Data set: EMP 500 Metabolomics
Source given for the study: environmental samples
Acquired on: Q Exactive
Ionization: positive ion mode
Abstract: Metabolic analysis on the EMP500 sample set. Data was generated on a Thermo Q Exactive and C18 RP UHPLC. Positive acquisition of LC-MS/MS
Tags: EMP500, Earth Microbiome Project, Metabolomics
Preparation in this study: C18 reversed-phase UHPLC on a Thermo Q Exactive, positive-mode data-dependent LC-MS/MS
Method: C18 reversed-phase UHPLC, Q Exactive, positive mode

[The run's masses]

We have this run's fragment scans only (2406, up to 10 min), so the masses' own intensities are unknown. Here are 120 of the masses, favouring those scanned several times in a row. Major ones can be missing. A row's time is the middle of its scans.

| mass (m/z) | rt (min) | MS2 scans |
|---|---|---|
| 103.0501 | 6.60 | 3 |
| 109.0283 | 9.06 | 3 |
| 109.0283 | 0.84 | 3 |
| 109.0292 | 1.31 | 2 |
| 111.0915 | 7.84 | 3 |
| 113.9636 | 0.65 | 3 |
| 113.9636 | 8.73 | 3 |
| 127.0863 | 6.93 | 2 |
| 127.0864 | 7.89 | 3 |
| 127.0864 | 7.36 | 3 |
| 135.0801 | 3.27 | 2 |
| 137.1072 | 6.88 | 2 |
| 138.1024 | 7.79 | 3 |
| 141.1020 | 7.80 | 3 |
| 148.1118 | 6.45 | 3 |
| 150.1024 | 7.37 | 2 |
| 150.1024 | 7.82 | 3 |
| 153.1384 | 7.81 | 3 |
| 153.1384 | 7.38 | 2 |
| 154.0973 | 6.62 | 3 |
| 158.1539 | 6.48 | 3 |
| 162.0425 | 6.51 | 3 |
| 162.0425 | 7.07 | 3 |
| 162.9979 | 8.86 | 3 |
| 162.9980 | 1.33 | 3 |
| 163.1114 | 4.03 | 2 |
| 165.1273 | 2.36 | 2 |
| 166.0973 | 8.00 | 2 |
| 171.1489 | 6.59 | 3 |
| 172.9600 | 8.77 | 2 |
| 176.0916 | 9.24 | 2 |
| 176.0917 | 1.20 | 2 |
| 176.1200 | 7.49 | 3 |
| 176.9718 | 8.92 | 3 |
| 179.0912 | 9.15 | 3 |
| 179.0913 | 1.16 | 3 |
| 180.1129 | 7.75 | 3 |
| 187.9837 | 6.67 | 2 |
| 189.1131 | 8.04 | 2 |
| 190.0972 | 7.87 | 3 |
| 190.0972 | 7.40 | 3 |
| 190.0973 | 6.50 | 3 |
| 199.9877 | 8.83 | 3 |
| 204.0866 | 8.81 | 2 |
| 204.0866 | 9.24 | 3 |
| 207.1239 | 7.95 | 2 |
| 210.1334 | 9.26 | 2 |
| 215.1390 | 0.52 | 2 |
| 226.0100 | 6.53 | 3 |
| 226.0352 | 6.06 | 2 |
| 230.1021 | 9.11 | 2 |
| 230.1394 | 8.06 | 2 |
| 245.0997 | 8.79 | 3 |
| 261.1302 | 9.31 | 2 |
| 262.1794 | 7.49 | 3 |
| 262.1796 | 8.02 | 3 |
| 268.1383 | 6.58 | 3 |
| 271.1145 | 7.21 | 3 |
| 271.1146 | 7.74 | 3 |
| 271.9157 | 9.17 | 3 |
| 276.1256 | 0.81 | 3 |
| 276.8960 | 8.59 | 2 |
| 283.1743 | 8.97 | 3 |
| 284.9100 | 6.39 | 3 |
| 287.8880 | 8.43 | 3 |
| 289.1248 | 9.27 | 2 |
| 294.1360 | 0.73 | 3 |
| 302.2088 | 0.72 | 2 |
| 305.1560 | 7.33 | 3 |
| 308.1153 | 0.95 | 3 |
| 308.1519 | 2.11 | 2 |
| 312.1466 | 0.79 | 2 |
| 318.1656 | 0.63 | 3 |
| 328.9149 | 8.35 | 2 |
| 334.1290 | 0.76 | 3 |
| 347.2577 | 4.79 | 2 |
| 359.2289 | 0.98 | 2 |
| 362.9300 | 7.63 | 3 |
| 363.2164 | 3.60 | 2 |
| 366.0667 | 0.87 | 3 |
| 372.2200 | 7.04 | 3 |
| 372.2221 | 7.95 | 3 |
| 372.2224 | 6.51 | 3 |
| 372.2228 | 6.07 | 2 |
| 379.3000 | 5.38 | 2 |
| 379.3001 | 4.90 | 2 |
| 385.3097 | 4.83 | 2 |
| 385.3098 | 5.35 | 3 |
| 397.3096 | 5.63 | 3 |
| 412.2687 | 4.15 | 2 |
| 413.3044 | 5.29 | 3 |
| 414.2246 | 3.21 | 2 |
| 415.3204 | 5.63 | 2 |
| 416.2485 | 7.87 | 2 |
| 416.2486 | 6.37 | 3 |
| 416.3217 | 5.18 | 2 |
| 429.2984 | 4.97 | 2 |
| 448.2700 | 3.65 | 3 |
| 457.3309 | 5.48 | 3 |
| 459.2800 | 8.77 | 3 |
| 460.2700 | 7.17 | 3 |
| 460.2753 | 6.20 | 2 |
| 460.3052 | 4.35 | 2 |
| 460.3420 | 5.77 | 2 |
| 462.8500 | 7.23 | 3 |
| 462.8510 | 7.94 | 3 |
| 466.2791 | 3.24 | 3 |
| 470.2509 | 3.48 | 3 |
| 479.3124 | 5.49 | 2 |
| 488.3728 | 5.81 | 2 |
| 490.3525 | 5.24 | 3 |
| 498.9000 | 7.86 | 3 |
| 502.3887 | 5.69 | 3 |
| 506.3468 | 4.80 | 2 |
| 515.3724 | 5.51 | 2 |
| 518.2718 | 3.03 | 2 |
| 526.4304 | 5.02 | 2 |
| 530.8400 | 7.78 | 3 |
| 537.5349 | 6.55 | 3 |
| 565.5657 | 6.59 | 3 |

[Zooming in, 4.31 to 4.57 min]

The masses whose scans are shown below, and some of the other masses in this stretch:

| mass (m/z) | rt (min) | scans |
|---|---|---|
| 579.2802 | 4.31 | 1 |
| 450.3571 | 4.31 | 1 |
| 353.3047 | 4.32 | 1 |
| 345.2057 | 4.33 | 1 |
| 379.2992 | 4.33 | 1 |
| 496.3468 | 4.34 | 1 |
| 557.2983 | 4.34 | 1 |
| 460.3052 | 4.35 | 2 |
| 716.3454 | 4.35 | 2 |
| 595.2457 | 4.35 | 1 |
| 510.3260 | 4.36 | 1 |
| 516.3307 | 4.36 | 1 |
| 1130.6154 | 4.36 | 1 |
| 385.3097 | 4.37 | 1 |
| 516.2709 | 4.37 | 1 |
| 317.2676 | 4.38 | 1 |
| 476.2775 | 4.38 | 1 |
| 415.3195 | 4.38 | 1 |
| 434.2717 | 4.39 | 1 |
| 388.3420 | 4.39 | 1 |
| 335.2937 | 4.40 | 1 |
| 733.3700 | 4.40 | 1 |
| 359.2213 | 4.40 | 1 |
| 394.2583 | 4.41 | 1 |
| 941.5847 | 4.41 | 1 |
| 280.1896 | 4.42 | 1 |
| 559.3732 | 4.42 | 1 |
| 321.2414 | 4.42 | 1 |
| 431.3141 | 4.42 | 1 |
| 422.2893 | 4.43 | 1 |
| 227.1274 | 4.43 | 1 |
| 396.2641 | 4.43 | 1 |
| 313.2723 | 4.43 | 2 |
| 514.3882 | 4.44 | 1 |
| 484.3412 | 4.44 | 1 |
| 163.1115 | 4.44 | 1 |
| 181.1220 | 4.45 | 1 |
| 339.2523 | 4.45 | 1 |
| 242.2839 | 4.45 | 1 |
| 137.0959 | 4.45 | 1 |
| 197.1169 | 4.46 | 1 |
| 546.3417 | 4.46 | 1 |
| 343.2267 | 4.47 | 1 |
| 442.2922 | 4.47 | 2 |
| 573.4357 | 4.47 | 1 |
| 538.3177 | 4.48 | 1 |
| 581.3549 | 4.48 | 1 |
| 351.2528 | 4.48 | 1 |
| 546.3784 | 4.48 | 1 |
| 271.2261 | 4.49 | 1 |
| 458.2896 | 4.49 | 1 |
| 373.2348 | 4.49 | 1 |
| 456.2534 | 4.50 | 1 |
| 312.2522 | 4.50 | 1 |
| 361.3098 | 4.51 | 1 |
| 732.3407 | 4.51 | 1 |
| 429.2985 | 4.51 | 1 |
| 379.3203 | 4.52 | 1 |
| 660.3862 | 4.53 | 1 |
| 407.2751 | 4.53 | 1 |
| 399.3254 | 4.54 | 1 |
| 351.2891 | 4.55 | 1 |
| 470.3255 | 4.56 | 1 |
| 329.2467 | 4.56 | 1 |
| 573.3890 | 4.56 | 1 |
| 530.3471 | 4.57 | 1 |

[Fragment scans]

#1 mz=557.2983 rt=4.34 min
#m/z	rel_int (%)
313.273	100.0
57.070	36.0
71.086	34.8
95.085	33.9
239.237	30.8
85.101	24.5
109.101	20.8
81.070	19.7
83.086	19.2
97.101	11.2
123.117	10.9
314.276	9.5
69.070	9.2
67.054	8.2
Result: Likely the lipid SQMG 16:0 (C25H48O11S, [M+H]+). (p = 0.73).
Peak assignments: 57.070 = C4H9+ | 67.054 = C5H7+ | 69.070 = C5H9+ | 71.086 = C5H11+ | 81.070 = C6H9+ | 83.086 = C6H11+ | 85.101 = C6H13+ | 95.085 = C7H11+ | 97.101 = C7H13+ | 109.101 = C8H13+ | 123.117 = C9H15+ | 239.237 = C16H31O+ | 313.273 = C19H37O3+

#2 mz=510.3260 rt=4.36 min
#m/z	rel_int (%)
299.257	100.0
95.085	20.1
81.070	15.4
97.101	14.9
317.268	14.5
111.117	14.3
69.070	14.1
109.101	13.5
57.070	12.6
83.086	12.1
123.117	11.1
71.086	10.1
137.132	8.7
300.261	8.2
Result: Ion formula probably C24H48NO10+. Another ion of the same compound would help confirm this. (p = 0.65).
Peak assignments: 57.070 = C4H9+ | 69.070 = C5H9+ | 71.086 = C5H11+ | 81.070 = C6H9+ | 83.086 = C6H11+ | 95.085 = C7H11+ | 97.101 = C7H13+ | 109.101 = C8H13+ | 111.117 = C8H15+ | 123.117 = C9H15+ | 137.132 = C10H17+ | 299.257 = C18H35O3+ | 317.268 = C18H37O4+

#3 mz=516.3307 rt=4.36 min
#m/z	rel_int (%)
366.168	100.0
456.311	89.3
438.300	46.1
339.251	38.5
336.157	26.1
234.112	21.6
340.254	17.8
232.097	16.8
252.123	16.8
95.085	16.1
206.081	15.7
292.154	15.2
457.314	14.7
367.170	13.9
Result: Ion formula probably C30H46NO6+. (p = 0.62).
Peak assignments: 95.085 = C7H11+ | 206.081 = C11H12NO3+ | 232.097 = C13H14NO3+ | 234.112 = C13H16NO3+ | 252.123 = C13H18NO4+ | 292.154 = C16H22NO4+ | 336.157 = C18H24O6+• | 438.300 = C28H40NO3+ loss of C2H6O3 | 456.311 = C28H42NO4+ loss of C2H4O2

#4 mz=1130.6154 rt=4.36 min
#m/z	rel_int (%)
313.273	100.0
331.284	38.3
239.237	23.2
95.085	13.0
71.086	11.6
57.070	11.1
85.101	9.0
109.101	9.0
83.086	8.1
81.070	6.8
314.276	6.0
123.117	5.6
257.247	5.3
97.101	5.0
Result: Elutes with scan 1, and the two masses fit one molecule, C25H48O11S, as [M+H]+ there and [2M+NH4]+ here. Tentatively the lipid SQMG 16:0 (C25H48O11S, [2M+NH4]+). Another ion of the same compound would help confirm this. (p = 0.63).
Peak assignments: 57.070 = C4H9+ | 71.086 = C5H11+ | 81.070 = C6H9+ | 83.086 = C6H11+ | 85.101 = C6H13+ | 95.085 = C7H11+ | 97.101 = C7H13+ | 109.101 = C8H13+ | 123.117 = C9H15+ | 239.237 = C16H31O+ | 257.247 = C16H33O2+ | 313.273 = C19H37O3+ | 331.284 = C19H39O4+

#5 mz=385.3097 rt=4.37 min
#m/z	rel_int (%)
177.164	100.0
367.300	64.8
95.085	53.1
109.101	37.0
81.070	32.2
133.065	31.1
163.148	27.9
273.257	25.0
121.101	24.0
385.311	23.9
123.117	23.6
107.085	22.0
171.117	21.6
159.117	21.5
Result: The ion is C26H41O2+. (p = 1.00).
Peak assignments: 81.070 = C6H9+ | 95.085 = C7H11+ | 107.085 = C8H11+ | 109.101 = C8H13+ | 121.101 = C9H13+ | 123.117 = C9H15+ | 133.065 = C9H9O+ | 159.117 = C12H15+ | 163.148 = C12H19+ | 171.117 = C13H15+ | 177.164 = C13H21+ | 273.257 = C20H33+ | 367.300 = C26H39O+ loss of H2O | 385.311 = C26H41O2+ (precursor)

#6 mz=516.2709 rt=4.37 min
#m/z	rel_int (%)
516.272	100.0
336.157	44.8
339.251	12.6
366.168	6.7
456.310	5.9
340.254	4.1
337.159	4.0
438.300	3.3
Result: Ion formula probably C30H39NNaO5+. Another ion of the same compound would help confirm this. (p = 0.70).
Peak assignments: 336.157 = C19H23NNaO3+ | 366.168 = C20H25NNaO4+ | 516.272 = C30H39NNaO5+ (precursor)

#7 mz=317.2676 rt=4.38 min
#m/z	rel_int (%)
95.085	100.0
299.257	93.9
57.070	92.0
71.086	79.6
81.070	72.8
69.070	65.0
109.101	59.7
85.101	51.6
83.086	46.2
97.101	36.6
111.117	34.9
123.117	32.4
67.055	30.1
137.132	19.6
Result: [M+H]+ of MG 15:0, C18H36O4. (p = 0.92).
Peak assignments: 57.070 = C4H9+ | 67.055 = C5H7+ | 69.070 = C5H9+ | 71.086 = C5H11+ | 81.070 = C6H9+ | 83.086 = C6H11+ | 85.101 = C6H13+ | 95.085 = C7H11+ | 97.101 = C7H13+ | 109.101 = C8H13+ | 111.117 = C8H15+ | 123.117 = C9H15+ | 137.132 = C10H17+ | 299.257 = C18H35O3+ loss of H2O

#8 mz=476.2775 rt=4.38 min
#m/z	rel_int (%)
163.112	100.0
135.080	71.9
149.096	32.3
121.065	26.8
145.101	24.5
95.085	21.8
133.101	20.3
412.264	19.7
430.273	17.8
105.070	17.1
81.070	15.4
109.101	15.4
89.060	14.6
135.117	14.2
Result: Precursor loses CH2O2 to 430.273. Low-mass fragments fit 163.112 C11H15O+, 149.096 C10H13O+, 145.101 C11H13+, 135.117 C10H15+, 135.080 C9H11O+, 133.101 C10H13+, 121.065 C8H9O+, 109.101 C8H13+, 105.070 C8H9+, 95.085 C7H11+, 89.060 C4H9O2+, 81.070 C6H9+. Candidate ion formulas, none certain: C23H43NO7P+ 0.45. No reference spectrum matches.

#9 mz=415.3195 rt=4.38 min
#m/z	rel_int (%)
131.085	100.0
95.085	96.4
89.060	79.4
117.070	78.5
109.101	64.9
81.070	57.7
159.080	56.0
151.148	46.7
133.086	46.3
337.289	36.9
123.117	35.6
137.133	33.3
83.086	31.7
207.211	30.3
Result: The ion is C27H43O3+. (p = 1.00).
Peak assignments: 81.070 = C6H9+ | 83.086 = C6H11+ | 95.085 = C7H11+ | 109.101 = C8H13+ | 117.070 = C9H9+ | 123.117 = C9H15+ | 131.085 = C10H11+ | 137.133 = C10H17+ | 151.148 = C11H19+ | 159.080 = C11H11O+ | 207.211 = C15H27+ | 337.289 = C25H37+ loss of C2H6O3

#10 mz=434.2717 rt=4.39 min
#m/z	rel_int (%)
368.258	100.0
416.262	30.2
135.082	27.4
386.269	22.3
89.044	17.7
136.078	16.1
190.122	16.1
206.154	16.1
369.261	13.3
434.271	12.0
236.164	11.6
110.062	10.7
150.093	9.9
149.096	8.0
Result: Ion C25H40NO3S+, likely [M+H]+ of C25H39NO3S; structure open. (p = 0.82).
Peak assignments: 149.096 = C10H13O+ | 190.122 = C12H16NO+ | 206.154 = C13H20NO+ | 236.164 = C14H22NO2+ | 368.258 = C24H34NO2+ | 386.269 = C24H36NO3+ loss of CH4S | 416.262 = C25H38NO2S+ loss of H2O | 434.271 = C25H40NO3S+ (precursor)

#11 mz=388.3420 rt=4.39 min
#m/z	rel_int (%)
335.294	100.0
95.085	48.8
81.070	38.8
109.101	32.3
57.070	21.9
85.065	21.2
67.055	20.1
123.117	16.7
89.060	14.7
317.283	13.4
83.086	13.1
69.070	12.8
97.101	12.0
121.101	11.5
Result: The ion is C22H46NO4+. (p = 0.99). Class: Fatty Acyls.
Peak assignments: 57.070 = C4H9+ | 67.055 = C5H7+ | 69.070 = C5H9+ | 81.070 = C6H9+ | 83.086 = C6H11+ | 85.065 = C5H9O+ | 95.085 = C7H11+ | 97.101 = C7H13+ | 109.101 = C8H13+ | 121.101 = C9H13+ | 123.117 = C9H15+ | 317.283 = C22H37O+ | 335.294 = C22H39O2+ loss of 2 H2O + NH3

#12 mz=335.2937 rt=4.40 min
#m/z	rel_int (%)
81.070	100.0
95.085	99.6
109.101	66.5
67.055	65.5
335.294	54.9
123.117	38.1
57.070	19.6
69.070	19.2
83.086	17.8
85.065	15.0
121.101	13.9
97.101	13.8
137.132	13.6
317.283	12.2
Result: The ion is C22H39O2+. (p = 1.00).
Peak assignments: 57.070 = C4H9+ | 67.055 = C5H7+ | 69.070 = C5H9+ | 81.070 = C6H9+ | 83.086 = C6H11+ | 85.065 = C5H9O+ | 95.085 = C7H11+ | 97.101 = C7H13+ | 109.101 = C8H13+ | 121.101 = C9H13+ | 123.117 = C9H15+ | 137.132 = C10H17+ | 317.283 = C22H37O+ loss of H2O | 335.294 = C22H39O2+ (precursor)

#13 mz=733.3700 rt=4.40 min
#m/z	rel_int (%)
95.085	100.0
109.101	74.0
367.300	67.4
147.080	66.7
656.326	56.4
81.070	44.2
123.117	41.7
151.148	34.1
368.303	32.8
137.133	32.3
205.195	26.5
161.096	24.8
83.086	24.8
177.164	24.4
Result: Ion formula probably C42H49N6O6+. (p = 0.58).
Peak assignments: 81.070 = C6H9+ | 83.086 = C6H11+ | 95.085 = C7H11+ | 109.101 = C8H13+ | 123.117 = C9H15+ | 137.133 = C10H17+ | 147.080 = C10H11O+ | 151.148 = C11H19+ | 161.096 = C11H13O+ | 177.164 = C13H21+ | 205.195 = C15H25+ | 367.300 = C26H39O+ | 656.326 = C40H42N5O4+ loss of C2H7NO2

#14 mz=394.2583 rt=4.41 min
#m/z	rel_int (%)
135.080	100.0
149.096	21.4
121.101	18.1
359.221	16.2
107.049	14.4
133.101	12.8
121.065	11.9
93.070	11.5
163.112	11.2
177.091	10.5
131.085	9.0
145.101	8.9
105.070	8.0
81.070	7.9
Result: The ion is C22H36NO5+. (p = 1.00).
Peak assignments: 81.070 = C6H9+ | 93.070 = C7H9+ | 105.070 = C8H9+ | 107.049 = C7H7O+ | 121.065 = C8H9O+ | 121.101 = C9H13+ | 131.085 = C10H11+ | 133.101 = C10H13+ | 135.080 = C9H11O+ | 145.101 = C11H13+ | 149.096 = C10H13O+ | 163.112 = C11H15O+ | 177.091 = C11H13O2+ | 359.221 = C22H31O4+ loss of H2O + NH3

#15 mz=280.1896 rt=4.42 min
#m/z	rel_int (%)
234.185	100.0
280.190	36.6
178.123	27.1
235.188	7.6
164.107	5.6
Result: The ion is C16H26NO3+. (p = 1.00). Class: Carboxylic acids and derivatives.
Peak assignments: 164.107 = C10H14NO+ | 178.123 = C11H16NO+ | 234.185 = C15H24NO+ loss of CH2O2 | 280.190 = C16H26NO3+ (precursor)

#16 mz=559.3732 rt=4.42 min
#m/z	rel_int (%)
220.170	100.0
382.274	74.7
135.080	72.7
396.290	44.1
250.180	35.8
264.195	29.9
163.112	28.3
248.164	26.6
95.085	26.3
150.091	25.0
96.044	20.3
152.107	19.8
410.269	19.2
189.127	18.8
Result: Ion formula probably C32H51N2O6+. (p = 0.76).
Peak assignments: 95.085 = C7H11+ | 96.044 = C5H6NO+ | 135.080 = C9H11O+ | 150.091 = C9H12NO+ | 152.107 = C9H14NO+ | 163.112 = C11H15O+ | 189.127 = C13H17O+ | 220.170 = C14H22NO+ | 248.164 = C15H22NO2+ | 250.180 = C15H24NO2+ | 264.195 = C16H26NO2+ | 382.274 = C25H36NO2+ | 396.290 = C26H38NO2+ | 410.269 = C26H36NO3+

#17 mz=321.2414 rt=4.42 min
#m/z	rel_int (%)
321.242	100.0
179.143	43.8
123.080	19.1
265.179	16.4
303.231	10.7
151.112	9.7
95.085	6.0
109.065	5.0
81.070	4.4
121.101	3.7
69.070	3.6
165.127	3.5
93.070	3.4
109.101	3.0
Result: The ion is C20H33O3+. (p = 1.00).
Peak assignments: 69.070 = C5H9+ | 81.070 = C6H9+ | 93.070 = C7H9+ | 95.085 = C7H11+ | 109.065 = C7H9O+ | 109.101 = C8H13+ | 121.101 = C9H13+ | 123.080 = C8H11O+ | 151.112 = C10H15O+ | 165.127 = C11H17O+ | 179.143 = C12H19O+ | 265.179 = C16H25O3+ loss of C4H8 | 303.231 = C20H31O2+ loss of H2O | 321.242 = C20H33O3+ (precursor)

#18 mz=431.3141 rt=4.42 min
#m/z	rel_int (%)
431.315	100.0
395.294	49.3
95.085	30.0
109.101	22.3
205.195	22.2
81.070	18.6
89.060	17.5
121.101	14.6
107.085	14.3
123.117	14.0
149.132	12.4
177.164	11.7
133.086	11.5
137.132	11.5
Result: Ion C27H43O4+, likely [M+H]+ of C27H42O4; structure open. (p = 0.99).
Peak assignments: 81.070 = C6H9+ | 95.085 = C7H11+ | 107.085 = C8H11+ | 109.101 = C8H13+ | 121.101 = C9H13+ | 123.117 = C9H15+ | 137.132 = C10H17+ | 149.132 = C11H17+ | 177.164 = C13H21+ | 205.195 = C15H25+ | 395.294 = C27H39O2+ loss of 2 H2O | 431.315 = C27H43O4+ (precursor)

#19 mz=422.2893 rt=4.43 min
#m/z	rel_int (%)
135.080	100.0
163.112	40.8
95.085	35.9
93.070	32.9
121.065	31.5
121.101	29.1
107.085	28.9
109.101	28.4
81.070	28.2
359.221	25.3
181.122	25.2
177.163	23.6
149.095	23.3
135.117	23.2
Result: The ion is C24H40NO5+. (p = 1.00).
Peak assignments: 81.070 = C6H9+ | 93.070 = C7H9+ | 95.085 = C7H11+ | 107.085 = C8H11+ | 109.101 = C8H13+ | 121.065 = C8H9O+ | 121.101 = C9H13+ | 135.080 = C9H11O+ | 135.117 = C10H15+ | 149.095 = C10H13O+ | 163.112 = C11H15O+ | 177.163 = C13H21+ | 181.122 = C11H17O2+ | 359.221 = C22H31O4+

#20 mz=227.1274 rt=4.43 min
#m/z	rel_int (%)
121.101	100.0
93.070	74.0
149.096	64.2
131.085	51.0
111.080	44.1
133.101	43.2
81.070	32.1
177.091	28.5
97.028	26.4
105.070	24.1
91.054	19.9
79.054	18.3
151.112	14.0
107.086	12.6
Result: Ion C12H19O4+, likely [M+H]+ of C12H18O4; structure open. A better scan would help confirm this. (p = 0.85).
Peak assignments: 79.054 = C6H7+ | 81.070 = C6H9+ | 91.054 = C7H7+ | 93.070 = C7H9+ | 97.028 = C5H5O2+ | 105.070 = C8H9+ | 107.086 = C8H11+ | 111.080 = C7H11O+ | 121.101 = C9H13+ | 131.085 = C10H11+ | 133.101 = C10H13+ loss of C2H6O4 | 149.096 = C10H13O+ loss of C2H6O3 | 151.112 = C10H15O+ loss of C2H4O3 | 177.091 = C11H13O2+
Possible structures for C12H18O4 [M+H]+ (probability): COC1C(O)C2C3C(=O)OCC3C1C2(C)C, p=18% | not listed, p=82%

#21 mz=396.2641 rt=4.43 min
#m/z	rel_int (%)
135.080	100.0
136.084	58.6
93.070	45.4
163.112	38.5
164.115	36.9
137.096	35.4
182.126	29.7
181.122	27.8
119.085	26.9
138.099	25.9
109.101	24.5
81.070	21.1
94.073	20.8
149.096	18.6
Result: Low-mass fragments fit 163.112 C11H15O+, 149.096 C10H13O+, 137.096 C9H13O+, 135.080 C9H11O+, 119.085 C9H11+, 109.101 C8H13+, 93.070 C7H9+, 81.070 C6H9+. No confident formula. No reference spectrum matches.

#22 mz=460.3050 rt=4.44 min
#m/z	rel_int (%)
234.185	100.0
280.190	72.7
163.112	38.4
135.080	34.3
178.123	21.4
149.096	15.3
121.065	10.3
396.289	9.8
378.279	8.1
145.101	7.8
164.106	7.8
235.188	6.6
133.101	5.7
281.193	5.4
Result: The ion is C27H42NO5+. (p = 1.00).
Peak assignments: 121.065 = C8H9O+ | 133.101 = C10H13+ | 135.080 = C9H11O+ | 145.101 = C11H13+ | 149.096 = C10H13O+ | 163.112 = C11H15O+ | 178.123 = C11H16NO+ | 234.185 = C15H24NO+ | 280.190 = C16H26NO3+ | 378.279 = C26H36NO+ | 396.289 = C26H38NO2+ loss of CH2O2 + H2O

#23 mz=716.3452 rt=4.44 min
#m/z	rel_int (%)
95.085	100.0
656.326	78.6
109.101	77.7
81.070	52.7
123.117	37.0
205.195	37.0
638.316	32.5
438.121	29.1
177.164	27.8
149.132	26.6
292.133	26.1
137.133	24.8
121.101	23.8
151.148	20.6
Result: Ion formula probably C32H55NNaO15+. Another ion of the same compound would help confirm this. (p = 0.70).
Peak assignments: 81.070 = C6H9+ | 95.085 = C7H11+ | 109.101 = C8H13+ | 121.101 = C9H13+ | 123.117 = C9H15+ | 137.133 = C10H17+ | 149.132 = C11H17+ | 151.148 = C11H19+ | 177.164 = C13H21+ | 205.195 = C15H25+ | 292.133 = C19H18NO2+ | 438.121 = C14H25NNaO13+ | 656.326 = C30H51NNaO13+ loss of C2H4O2

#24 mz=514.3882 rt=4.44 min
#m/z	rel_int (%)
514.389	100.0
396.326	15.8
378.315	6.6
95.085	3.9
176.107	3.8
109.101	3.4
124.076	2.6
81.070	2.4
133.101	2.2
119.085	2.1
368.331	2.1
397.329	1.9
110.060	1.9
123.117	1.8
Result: The ion is best explained as C32H52NO4+.
Peak assignments: 81.070 = C6H9+ | 95.085 = C7H11+ | 109.101 = C8H13+ | 110.060 = C6H8NO+ | 119.085 = C9H11+ | 123.117 = C9H15+ | 124.076 = C7H10NO+ | 133.101 = C10H13+ | 176.107 = C11H14NO+ | 368.331 = C26H42N+ | 378.315 = C27H40N+ | 396.326 = C27H42NO+ | 514.389 = C32H52NO4+ (precursor)

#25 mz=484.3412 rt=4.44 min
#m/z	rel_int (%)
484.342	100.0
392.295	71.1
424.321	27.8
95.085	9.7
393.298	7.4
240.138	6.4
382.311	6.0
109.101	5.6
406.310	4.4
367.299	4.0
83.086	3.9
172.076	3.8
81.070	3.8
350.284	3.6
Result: Ion C30H46NO4+, likely [M+H]+ of C30H45NO4; structure open. (p = 0.98).
Peak assignments: 81.070 = C6H9+ | 83.086 = C6H11+ | 95.085 = C7H11+ | 109.101 = C8H13+ | 172.076 = C11H10NO+ | 240.138 = C16H18NO+ | 350.284 = C25H36N+ | 367.299 = C26H39O+ | 382.311 = C26H40NO+ | 392.295 = C27H38NO+ loss of C3H8O3 | 406.310 = C28H40NO+ loss of C2H6O3 | 424.321 = C28H42NO2+ loss of C2H4O2 | 484.342 = C30H46NO4+ (precursor)

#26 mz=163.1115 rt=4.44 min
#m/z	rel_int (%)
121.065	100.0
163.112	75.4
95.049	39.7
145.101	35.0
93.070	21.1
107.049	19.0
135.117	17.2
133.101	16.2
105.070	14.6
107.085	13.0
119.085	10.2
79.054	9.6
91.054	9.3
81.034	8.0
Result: The ion is C11H15O+. (p = 1.00).
Peak assignments: 79.054 = C6H7+ loss of C5H8O | 81.034 = C5H5O+ loss of C6H10 | 91.054 = C7H7+ loss of C4H8O | 93.070 = C7H9+ loss of C4H6O | 95.049 = C6H7O+ loss of C5H8 | 105.070 = C8H9+ loss of C3H6O | 107.049 = C7H7O+ loss of C4H8 | 107.085 = C8H11+ loss of C3H4O | 119.085 = C9H11+ loss of C2H4O | 121.065 = C8H9O+ loss of C3H6 | 133.101 = C10H13+ loss of CH2O | 135.117 = C10H15+ loss of CO | 145.101 = C11H13+ loss of H2O | 163.112 = C11H15O+ (precursor)

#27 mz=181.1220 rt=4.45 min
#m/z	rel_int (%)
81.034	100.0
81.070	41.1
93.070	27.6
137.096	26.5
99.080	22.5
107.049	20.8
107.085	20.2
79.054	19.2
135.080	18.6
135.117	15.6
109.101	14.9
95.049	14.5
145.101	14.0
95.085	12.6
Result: The ion is C11H17O2+. (p = 1.00).
Peak assignments: 79.054 = C6H7+ | 81.034 = C5H5O+ | 81.070 = C6H9+ | 93.070 = C7H9+ loss of C4H8O2 | 95.049 = C6H7O+ loss of C5H10O | 95.085 = C7H11+ loss of C4H6O2 | 99.080 = C6H11O+ loss of C5H6O | 107.049 = C7H7O+ loss of C4H10O | 107.085 = C8H11+ loss of C3H6O2 | 109.101 = C8H13+ loss of C3H4O2 | 135.080 = C9H11O+ loss of C2H6O | 135.117 = C10H15+ loss of CH2O2 | 137.096 = C9H13O+ loss of C2H4O | 145.101 = C11H13+ loss of 2 H2O

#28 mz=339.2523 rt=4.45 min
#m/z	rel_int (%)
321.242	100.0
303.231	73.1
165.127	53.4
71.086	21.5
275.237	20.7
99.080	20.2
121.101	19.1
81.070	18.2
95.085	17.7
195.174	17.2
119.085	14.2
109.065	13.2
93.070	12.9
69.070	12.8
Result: Ion C20H35O4+, likely [M+H]+ of C20H34O4; structure open. (p = 0.78).
Peak assignments: 69.070 = C5H9+ | 71.086 = C5H11+ | 81.070 = C6H9+ | 93.070 = C7H9+ | 95.085 = C7H11+ | 99.080 = C6H11O+ | 109.065 = C7H9O+ | 119.085 = C9H11+ | 121.101 = C9H13+ | 165.127 = C11H17O+ | 195.174 = C13H23O+ | 275.237 = C19H31O+ loss of CH2O2 + H2O | 303.231 = C20H31O2+ loss of 2 H2O | 321.242 = C20H33O3+ loss of H2O

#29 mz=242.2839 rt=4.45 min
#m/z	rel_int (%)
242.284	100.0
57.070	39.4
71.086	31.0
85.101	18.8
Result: The ion is C16H36N+. (p = 1.00).
Peak assignments: 57.070 = C4H9+ | 71.086 = C5H11+ | 85.101 = C6H13+ | 242.284 = C16H36N+ (precursor)

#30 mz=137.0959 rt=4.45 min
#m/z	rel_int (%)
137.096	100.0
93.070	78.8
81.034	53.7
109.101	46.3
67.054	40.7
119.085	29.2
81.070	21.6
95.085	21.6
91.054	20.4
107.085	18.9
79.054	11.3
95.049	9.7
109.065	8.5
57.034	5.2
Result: The ion is C9H13O+. (p = 1.00).
Peak assignments: 57.034 = C3H5O+ loss of C6H8 | 67.054 = C5H7+ loss of C4H6O | 79.054 = C6H7+ loss of C3H6O | 81.034 = C5H5O+ loss of C4H8 | 81.070 = C6H9+ loss of C3H4O | 91.054 = C7H7+ loss of C2H6O | 93.070 = C7H9+ loss of C2H4O | 95.049 = C6H7O+ loss of C3H6 | 95.085 = C7H11+ loss of C2H2O | 107.085 = C8H11+ loss of CH2O | 109.065 = C7H9O+ loss of C2H4 | 109.101 = C8H13+ loss of CO | 119.085 = C9H11+ loss of H2O | 137.096 = C9H13O+ (precursor)

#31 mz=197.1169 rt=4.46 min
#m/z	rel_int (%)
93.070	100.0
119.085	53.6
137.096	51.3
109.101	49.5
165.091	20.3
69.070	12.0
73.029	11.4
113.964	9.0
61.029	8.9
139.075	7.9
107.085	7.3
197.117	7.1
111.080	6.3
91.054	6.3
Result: The ion is C11H17O3+. (p = 1.00).
Peak assignments: 61.029 = C2H5O2+ | 69.070 = C5H9+ | 73.029 = C3H5O2+ | 91.054 = C7H7+ | 93.070 = C7H9+ | 107.085 = C8H11+ loss of C3H6O3 | 109.101 = C8H13+ loss of C3H4O3 | 111.080 = C7H11O+ loss of C4H6O2 | 119.085 = C9H11+ loss of C2H6O3 | 137.096 = C9H13O+ loss of C2H4O2 | 139.075 = C8H11O2+ loss of C3H6O | 165.091 = C10H13O2+ loss of CH4O | 197.117 = C11H17O3+ (precursor)

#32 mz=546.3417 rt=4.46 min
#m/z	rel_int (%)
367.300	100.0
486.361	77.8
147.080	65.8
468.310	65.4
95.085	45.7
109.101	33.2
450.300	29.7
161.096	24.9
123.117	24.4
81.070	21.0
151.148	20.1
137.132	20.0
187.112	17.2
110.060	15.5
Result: Ion C31H48NO7+, likely [M+H]+ of C31H47NO7; structure open. (p = 0.84).
Peak assignments: 81.070 = C6H9+ | 95.085 = C7H11+ | 109.101 = C8H13+ | 110.060 = C6H8NO+ | 123.117 = C9H15+ | 137.132 = C10H17+ | 147.080 = C10H11O+ | 151.148 = C11H19+ | 161.096 = C11H13O+ | 187.112 = C13H15O+ | 367.300 = C26H39O+ | 450.300 = C29H40NO3+ | 468.310 = C29H42NO4+ loss of C2H6O3

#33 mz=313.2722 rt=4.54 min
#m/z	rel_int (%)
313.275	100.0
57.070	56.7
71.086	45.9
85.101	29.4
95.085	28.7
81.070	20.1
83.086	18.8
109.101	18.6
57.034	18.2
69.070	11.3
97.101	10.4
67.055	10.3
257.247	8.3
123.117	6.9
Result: The ion is C19H37O3+. (p = 1.00).
Peak assignments: 57.034 = C3H5O+ | 57.070 = C4H9+ | 67.055 = C5H7+ | 69.070 = C5H9+ | 71.086 = C5H11+ | 81.070 = C6H9+ | 83.086 = C6H11+ | 85.101 = C6H13+ | 95.085 = C7H11+ | 97.101 = C7H13+ | 109.101 = C8H13+ | 123.117 = C9H15+ | 257.247 = C16H33O2+ loss of C3H4O | 313.275 = C19H37O3+ (precursor)

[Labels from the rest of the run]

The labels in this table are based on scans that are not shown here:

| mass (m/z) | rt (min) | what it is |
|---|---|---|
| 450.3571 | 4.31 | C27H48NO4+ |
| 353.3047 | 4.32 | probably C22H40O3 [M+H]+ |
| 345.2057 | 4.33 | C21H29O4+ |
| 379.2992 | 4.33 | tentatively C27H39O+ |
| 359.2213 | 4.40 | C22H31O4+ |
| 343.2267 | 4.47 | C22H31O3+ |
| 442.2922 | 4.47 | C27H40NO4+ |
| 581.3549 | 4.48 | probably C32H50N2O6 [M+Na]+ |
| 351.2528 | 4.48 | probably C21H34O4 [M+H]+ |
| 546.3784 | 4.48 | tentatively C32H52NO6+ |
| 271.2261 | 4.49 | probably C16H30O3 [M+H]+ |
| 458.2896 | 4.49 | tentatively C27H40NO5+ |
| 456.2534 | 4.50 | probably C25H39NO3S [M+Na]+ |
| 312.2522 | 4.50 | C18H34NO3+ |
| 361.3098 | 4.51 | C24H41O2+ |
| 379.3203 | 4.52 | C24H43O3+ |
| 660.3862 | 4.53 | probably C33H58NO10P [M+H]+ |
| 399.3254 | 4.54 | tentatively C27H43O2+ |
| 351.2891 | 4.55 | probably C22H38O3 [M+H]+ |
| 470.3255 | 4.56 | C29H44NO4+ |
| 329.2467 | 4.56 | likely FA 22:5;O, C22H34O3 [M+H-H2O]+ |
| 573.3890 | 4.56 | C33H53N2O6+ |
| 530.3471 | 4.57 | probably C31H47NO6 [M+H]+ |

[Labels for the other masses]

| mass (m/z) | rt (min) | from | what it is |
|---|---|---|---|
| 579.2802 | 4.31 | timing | probably [M+Na]+ of the molecule that gives 557.2983 (likely SQMG 16:0) |
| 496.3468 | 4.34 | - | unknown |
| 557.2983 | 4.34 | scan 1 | likely SQMG 16:0, C25H48O11S [M+H]+ |
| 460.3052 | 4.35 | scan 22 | C27H42NO5+ |
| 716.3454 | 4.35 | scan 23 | tentatively C32H55NNaO15+ |
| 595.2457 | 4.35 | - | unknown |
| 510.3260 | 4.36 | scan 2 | tentatively C24H48NO10+ |
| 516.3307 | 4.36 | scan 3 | tentatively C30H46NO6+ |
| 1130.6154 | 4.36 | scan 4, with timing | probably [2M+NH4]+ of the molecule that gives 557.2983 (likely SQMG 16:0) |
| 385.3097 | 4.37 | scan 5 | C26H41O2+ |
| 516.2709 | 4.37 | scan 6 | tentatively C30H39NNaO5+ |
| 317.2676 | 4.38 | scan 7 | MG 15:0, C18H36O4 [M+H]+ |
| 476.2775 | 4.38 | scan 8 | unknown |
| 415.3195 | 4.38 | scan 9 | C27H43O3+ |
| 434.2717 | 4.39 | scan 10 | probably C25H39NO3S [M+H]+ |
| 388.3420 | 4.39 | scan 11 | C22H46NO4+ |
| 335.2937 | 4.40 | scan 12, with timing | probably [M+H-H2O]+ of the molecule that gives 353.3047 (C22H40O3) |
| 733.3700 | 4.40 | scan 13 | tentatively C42H49N6O6+ |
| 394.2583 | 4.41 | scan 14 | C22H36NO5+ |
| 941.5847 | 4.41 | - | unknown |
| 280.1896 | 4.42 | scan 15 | C16H26NO3+ |
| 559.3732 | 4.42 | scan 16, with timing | probably [M+H]+ of the molecule that gives 581.3549 (C32H50N2O6) |
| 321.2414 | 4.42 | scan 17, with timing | probably [M+H-H2O]+ of the molecule that gives 339.2523 (C20H34O4) |
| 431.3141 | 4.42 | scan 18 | probably C27H42O4 [M+H]+ |
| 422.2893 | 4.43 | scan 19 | C24H40NO5+ |
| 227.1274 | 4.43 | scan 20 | probably C12H18O4 [M+H]+ |
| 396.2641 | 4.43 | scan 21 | unknown |
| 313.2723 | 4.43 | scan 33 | C19H37O3+ |
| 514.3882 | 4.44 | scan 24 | C32H52NO4+ |
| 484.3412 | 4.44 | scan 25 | probably C30H45NO4 [M+H]+ |
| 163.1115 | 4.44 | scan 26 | C11H15O+ |
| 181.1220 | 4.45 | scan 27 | C11H17O2+ |
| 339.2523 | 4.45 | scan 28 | probably C20H34O4 [M+H]+ |
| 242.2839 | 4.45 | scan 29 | C16H36N+ |
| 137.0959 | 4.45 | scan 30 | C9H13O+ |
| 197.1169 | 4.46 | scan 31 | C11H17O3+ |
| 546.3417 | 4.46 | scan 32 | probably C31H47NO7 [M+H]+ |
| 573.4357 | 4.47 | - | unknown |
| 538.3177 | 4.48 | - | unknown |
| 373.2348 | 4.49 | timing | probably [M+Na]+ of the molecule that gives 351.2528 (C21H34O4) |
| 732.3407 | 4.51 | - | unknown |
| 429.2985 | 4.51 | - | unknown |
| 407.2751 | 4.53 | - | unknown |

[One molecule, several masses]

- At 4.32 min, 2 masses probably come from one molecule, C22H40O3: 353.3047 [M+H]+ and 335.2937 [M+H-H2O]+.
- At 4.34 min, 3 masses probably come from one molecule, likely SQMG 16:0 (C25H48O11S): 557.2983 [M+H]+, 579.2802 [M+Na]+ and 1130.6154 [2M+NH4]+.
- At 4.45 min, 2 masses probably come from one molecule, C20H34O4: 339.2523 [M+H]+ and 321.2414 [M+H-H2O]+.
- At 4.48 min, 2 masses probably come from one molecule, C32H50N2O6: 581.3549 [M+Na]+ and 559.3732 [M+H]+.
- At 4.48 min, 2 masses probably come from one molecule, C21H34O4: 351.2528 [M+H]+ and 373.2348 [M+Na]+.